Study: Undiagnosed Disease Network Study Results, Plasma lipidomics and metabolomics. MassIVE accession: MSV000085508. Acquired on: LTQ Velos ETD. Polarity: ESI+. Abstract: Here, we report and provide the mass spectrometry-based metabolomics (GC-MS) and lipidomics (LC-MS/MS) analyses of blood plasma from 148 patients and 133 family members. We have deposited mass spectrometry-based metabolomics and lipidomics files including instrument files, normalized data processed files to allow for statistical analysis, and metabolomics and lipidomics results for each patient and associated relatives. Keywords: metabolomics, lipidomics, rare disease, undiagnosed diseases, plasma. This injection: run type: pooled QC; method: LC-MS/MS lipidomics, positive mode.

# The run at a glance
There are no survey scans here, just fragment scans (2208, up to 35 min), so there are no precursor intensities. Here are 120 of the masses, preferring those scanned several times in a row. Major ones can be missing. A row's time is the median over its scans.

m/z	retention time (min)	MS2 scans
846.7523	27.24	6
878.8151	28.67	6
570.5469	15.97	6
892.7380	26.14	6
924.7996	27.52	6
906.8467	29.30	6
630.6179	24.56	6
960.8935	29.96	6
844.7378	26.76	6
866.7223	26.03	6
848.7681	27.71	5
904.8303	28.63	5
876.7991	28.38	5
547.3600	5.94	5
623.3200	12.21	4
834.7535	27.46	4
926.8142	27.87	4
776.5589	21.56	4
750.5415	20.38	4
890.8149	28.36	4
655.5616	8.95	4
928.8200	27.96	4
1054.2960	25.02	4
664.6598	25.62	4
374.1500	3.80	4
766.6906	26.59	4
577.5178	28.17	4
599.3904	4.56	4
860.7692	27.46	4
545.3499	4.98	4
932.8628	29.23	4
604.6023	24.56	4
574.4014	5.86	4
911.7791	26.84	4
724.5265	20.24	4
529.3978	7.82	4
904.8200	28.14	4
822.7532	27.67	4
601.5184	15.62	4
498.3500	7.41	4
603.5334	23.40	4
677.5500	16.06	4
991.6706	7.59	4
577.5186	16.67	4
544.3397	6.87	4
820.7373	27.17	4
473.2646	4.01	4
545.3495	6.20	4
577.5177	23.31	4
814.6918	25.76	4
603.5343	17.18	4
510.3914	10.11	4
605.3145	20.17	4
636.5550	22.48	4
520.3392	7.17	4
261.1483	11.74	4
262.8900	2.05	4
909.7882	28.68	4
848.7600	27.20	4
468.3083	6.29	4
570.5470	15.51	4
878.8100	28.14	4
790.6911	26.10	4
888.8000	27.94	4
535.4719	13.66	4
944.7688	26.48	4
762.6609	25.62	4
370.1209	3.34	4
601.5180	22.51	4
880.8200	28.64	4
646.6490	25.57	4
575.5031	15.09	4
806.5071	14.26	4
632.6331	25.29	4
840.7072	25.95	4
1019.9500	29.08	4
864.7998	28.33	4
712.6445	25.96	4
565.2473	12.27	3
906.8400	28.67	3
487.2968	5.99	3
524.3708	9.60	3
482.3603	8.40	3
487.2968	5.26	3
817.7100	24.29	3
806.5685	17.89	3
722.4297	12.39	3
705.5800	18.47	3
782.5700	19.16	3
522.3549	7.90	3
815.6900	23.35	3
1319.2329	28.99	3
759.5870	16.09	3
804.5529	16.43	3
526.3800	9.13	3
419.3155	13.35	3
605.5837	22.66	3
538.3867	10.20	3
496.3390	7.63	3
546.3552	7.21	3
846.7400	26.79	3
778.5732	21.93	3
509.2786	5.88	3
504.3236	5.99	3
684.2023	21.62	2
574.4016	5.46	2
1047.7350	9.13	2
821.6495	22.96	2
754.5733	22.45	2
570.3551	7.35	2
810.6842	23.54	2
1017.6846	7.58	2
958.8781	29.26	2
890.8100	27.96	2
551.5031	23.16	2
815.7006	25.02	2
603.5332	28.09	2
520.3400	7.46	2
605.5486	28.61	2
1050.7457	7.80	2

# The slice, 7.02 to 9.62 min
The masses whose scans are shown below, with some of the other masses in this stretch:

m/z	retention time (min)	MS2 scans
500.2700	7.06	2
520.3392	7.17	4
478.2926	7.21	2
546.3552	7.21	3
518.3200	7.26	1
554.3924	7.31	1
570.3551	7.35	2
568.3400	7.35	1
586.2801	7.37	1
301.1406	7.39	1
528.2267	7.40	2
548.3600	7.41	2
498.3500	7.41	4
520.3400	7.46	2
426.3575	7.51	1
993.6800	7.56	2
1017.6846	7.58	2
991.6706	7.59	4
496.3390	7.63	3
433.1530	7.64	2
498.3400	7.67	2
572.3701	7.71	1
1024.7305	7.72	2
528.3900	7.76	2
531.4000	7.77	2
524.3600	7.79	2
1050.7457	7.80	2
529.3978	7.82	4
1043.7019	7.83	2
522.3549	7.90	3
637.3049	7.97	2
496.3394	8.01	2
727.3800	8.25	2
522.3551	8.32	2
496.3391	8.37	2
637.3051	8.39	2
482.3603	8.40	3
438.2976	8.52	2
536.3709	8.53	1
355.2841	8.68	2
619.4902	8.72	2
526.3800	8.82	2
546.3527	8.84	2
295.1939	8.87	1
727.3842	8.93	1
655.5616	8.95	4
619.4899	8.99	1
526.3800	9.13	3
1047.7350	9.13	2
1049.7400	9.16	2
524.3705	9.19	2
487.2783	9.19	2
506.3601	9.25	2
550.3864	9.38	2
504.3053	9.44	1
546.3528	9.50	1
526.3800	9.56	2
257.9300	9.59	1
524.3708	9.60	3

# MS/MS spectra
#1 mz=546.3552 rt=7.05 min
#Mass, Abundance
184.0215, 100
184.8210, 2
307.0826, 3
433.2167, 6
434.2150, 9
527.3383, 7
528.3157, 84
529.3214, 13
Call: Ion formula C28H53NO7P+; adduct and structure open. This scan alone may not settle the call. Much of the strong signal is not assigned to this ion.

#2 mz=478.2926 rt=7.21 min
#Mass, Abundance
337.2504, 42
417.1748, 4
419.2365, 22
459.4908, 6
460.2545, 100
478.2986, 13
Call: Ion formula C23H45NO7P+; adduct and structure open. This scan alone may not settle the call.

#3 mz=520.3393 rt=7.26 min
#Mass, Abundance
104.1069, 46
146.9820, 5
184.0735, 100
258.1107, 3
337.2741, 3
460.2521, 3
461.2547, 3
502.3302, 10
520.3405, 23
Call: C26H51NO7P+; most likely C26H50NO7P as [M+H]+. No structure assigned. Likely class: Glycerophospholipids.
Annotated peaks:
  104.1069 = C5H14NO+
  184.0735 = C5H15NO4P+
  502.3302 = C26H49NO6P+ (H2O lost)
  520.3405 = precursor

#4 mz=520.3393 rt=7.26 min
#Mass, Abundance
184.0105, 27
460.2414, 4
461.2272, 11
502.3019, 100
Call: Ion formula C26H51NO7P+; adduct and structure open. This scan alone may not settle the call.

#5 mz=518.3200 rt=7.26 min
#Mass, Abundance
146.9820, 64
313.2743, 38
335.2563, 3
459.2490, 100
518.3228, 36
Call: A weak lead: LPC 16:0, C24H50NO7P, [M+Na]+.
Annotated peaks:
  146.9820 = C2H5NaO4P+
  313.2743 = C19H37O3+
  459.2490 = C21H41NaO7P+ (C3H9N lost)
  518.3228 = precursor

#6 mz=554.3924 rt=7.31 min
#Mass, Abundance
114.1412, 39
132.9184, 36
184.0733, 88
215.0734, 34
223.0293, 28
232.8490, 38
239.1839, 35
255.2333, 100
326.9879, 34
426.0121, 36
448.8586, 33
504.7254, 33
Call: Best ion formula, uncertain: C26H57N3O7P+. This scan alone may not settle the call.

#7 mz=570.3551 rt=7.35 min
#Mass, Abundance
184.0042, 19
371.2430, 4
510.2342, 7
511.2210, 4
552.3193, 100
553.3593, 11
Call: Ion formula C30H53NO7P+; adduct and structure open. Likely class: Glycerophospholipids. This scan alone may not settle the call.
Annotated peaks:
  552.3193 = C30H49O7P+•

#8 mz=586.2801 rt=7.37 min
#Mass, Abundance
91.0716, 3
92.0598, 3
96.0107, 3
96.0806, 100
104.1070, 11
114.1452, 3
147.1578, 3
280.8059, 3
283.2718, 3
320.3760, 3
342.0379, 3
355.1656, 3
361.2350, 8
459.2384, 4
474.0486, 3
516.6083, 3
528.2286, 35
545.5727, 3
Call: Fragments with one fitting formula: 104.1070 C5H14NO+, 96.0806 C6H10N+. No confident formula. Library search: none.

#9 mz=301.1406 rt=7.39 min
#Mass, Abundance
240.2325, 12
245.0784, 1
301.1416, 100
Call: Ion formula C16H22NaO4+; adduct and structure open. Another ion of the same compound would help confirm this.

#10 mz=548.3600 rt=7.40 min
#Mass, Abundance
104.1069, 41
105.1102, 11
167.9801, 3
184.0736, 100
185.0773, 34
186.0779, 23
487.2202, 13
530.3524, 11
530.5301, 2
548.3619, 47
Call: A weak lead: LPC 20:3, C28H52NO7P, [M+H]+. What was isolated is the M+2 isotope of that ion.

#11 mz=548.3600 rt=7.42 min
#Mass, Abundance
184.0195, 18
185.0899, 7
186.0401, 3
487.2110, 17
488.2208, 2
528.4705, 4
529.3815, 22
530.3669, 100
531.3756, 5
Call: Best ion formula, uncertain: C28H53NO7P+. What was isolated is the M+2 isotope of that ion.

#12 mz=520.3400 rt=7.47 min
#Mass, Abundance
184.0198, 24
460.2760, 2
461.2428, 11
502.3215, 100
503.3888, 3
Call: Ion formula C26H51NO7P+; adduct and structure open. This scan alone may not settle the call. Much of the strong signal is not assigned to this ion.

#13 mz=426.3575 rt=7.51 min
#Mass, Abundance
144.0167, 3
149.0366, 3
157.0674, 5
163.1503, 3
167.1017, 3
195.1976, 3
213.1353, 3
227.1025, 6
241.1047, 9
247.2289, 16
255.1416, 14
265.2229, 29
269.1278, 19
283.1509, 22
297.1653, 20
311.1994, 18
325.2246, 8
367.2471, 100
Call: Best ion formula, uncertain: C25H48NO4+. This scan alone may not settle the call. Much of the strong signal is not assigned to this ion.

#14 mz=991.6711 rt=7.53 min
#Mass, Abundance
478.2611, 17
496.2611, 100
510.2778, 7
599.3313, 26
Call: Ion formula C48H101N2O14P2+; adduct and structure open. This scan alone may not settle the call.

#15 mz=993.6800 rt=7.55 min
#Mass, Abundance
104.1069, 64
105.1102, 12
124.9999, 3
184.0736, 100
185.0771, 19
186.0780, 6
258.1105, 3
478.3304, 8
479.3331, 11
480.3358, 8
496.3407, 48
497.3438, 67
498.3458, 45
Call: Best ion formula, uncertain: C48H101N2O14P2+. What was isolated is the M+2 isotope of that ion.

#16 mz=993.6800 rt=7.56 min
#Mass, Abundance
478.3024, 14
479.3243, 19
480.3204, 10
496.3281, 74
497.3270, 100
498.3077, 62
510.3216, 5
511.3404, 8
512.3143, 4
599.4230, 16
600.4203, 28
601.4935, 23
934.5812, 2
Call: Best ion formula, uncertain: C48H101N2O14P2+. What was isolated is the M+2 isotope of that ion.

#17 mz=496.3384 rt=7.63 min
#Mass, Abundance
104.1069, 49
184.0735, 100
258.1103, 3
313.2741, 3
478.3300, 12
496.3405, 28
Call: [M+H]+ of LPC 16:0, C24H50NO7P (rule-based lipid annotation).
Annotated peaks:
  104.1069 = C5H14NO+
  184.0735 = C5H15NO4P+
  478.3300 = C24H49NO6P+ (H2O lost)
  496.3405 = precursor

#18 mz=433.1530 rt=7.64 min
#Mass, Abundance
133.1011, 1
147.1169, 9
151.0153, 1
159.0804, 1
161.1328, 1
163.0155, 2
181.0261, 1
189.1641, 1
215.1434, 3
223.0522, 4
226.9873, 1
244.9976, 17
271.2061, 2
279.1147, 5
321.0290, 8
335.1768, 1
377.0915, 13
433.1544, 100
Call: Losses from the precursor: C4H8 to 377.0915. Fragments with one fitting formula: 161.1328 C12H17+, 147.1169 C11H15+. Candidate ion formulas, none certain: C24H27NaO4P+, score 0.23. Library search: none.

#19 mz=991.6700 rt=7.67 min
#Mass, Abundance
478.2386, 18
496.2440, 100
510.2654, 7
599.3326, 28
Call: Elutes with scan 17, and the two masses fit one molecule, C24H50NO7P, as [M+H]+ there and [2M+H]+ here. The ion is then C48H101N2O14P2+.

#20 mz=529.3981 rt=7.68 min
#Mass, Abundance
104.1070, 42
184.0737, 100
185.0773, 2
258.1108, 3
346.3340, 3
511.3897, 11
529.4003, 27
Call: Losses from the precursor: H2O to 511.3897. Candidate ion formulas, none certain: C32H53N2O4+, score 0.71; C25H58N2O7P+, score 0.19. If right, neutral C32H52N2O4, [M+H]+. Assuming C32H53N2O4+: peaks explained: 511.3897 C32H51N2O3+, 104.1070 C5H14NO+. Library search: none.

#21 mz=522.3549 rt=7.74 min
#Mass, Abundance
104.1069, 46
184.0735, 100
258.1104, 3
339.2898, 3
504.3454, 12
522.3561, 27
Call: LPC 18:1, C26H52NO7P, [M+H]+; lysophosphatidylcholine by its class-specific fragments.
Annotated peaks:
  104.1069 = C5H14NO+
  184.0735 = C5H15NO4P+
  504.3454 = C26H51NO6P+ (H2O lost)
  522.3561 = precursor

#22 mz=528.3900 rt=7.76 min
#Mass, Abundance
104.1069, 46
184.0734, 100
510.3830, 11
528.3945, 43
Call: Fragments with one fitting formula: 104.1069 C5H14NO+. Candidate ion formulas, none certain: C28H55N3O4P+, score 0.08. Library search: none.

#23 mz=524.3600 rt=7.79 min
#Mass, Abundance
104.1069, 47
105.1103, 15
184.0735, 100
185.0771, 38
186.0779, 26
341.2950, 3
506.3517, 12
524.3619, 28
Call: Best ion formula, uncertain: C26H53NO7P+. Likely class: Glycerophospholipids. What was isolated is the M+2 isotope of that ion.

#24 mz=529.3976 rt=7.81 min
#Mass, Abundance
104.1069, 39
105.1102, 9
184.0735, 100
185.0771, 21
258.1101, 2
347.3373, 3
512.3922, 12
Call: Fragments with one fitting formula: 104.1069 C5H14NO+. Candidate ion formulas, none certain: C25H58N2O7P+, score 0.09. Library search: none.

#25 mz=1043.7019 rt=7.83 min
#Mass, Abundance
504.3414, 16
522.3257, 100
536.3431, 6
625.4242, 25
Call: Appears at about the same time as scan 21, and the two masses fit one molecule, C26H52NO7P, as [M+H]+ there and [2M+H]+ here. So this ion is probably C52H105N2O14P2+.

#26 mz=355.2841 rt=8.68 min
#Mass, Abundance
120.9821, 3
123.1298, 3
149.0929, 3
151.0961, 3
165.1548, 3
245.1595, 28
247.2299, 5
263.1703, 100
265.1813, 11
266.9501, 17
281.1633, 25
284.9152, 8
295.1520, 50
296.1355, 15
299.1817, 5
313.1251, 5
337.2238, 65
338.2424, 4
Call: Ion formula C21H39O4+; adduct and structure open. This scan alone may not settle the call. Much of the strong signal is not assigned to this ion.

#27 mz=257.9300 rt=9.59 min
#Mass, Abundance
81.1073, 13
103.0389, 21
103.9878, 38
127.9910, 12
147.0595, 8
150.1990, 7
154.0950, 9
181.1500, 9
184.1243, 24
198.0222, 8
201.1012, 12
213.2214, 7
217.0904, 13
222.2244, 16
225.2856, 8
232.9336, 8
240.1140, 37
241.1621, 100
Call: No confident formula. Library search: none.

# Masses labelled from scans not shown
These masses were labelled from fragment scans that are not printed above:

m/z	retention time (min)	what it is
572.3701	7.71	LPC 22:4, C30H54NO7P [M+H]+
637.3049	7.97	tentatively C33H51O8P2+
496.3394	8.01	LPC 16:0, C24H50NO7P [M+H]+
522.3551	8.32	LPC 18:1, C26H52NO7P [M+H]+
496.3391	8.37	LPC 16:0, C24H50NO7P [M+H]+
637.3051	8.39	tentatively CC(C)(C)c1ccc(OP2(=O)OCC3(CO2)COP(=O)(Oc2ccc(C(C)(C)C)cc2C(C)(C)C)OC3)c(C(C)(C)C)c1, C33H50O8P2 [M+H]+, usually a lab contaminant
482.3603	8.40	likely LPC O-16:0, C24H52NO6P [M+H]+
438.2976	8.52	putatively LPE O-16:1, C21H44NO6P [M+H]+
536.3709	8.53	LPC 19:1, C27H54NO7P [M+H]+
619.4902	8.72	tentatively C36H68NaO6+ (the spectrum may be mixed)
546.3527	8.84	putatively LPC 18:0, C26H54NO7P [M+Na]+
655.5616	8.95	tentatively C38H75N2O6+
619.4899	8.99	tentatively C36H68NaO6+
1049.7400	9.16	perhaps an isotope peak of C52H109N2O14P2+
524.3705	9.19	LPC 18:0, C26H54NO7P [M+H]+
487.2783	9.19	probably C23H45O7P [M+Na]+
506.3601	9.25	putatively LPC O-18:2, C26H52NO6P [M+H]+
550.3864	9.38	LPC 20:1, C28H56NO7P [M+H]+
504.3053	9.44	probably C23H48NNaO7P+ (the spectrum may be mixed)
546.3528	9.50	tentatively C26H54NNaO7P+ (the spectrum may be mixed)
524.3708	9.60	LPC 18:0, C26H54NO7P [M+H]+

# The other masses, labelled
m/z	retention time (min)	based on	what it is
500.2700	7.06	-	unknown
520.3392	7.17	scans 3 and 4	probably C26H50NO7P [M+H]+
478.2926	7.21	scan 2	probably C23H45NO7P+
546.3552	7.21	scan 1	probably C28H53NO7P+ (the spectrum may be mixed)
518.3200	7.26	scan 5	tentatively LPC 16:0, C24H50NO7P [M+Na]+
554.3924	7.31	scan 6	tentatively C26H57N3O7P+
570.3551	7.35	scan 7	probably C30H53NO7P+
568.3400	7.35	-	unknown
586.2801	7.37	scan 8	unknown
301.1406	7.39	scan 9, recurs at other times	probably C16H22NaO4+ (perhaps background, or a peak's tail)
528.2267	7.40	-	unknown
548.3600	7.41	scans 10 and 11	perhaps an isotope peak of C28H53NO7P+
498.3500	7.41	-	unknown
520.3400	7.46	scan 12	probably C26H51NO7P+ (the spectrum may be mixed)
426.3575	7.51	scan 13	tentatively C25H48NO4+ (the spectrum may be mixed)
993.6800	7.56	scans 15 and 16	perhaps an isotope peak of C48H101N2O14P2+
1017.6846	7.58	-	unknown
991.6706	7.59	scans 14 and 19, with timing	probably [2M+H]+ of the molecule that gives 496.3390 (LPC 16:0)
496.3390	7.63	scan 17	LPC 16:0, C24H50NO7P [M+H]+
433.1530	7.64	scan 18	unknown
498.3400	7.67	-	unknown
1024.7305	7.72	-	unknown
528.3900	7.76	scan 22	unknown
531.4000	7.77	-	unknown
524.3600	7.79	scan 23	perhaps an isotope peak of C26H53NO7P+
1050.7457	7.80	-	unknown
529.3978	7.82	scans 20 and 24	unknown
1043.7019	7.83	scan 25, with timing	probably [2M+H]+ of the molecule that gives 522.3549 (LPC 18:1)
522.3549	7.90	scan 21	LPC 18:1, C26H52NO7P [M+H]+
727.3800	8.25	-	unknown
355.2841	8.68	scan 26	probably C21H39O4+ (the spectrum may be mixed)
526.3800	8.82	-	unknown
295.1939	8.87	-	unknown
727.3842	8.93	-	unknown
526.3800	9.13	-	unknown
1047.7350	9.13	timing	probably [2M+H]+ of the molecule that gives 524.3705 (LPC 18:0)
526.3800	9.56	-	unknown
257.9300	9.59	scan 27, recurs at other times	unknown (perhaps background, or a peak's tail)

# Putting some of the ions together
- At 7.63 min, 2 masses probably come from one molecule, LPC 16:0 (C24H50NO7P): 496.3390 [M+H]+ and 991.6706 [2M+H]+.
- At 7.90 min, 2 masses probably come from one molecule, LPC 18:1 (C26H52NO7P): 522.3549 [M+H]+ and 1043.7019 [2M+H]+.
- At 9.19 min, 2 masses probably come from one molecule, LPC 18:0 (C26H54NO7P): 524.3705 [M+H]+ and 1047.7350 [2M+H]+.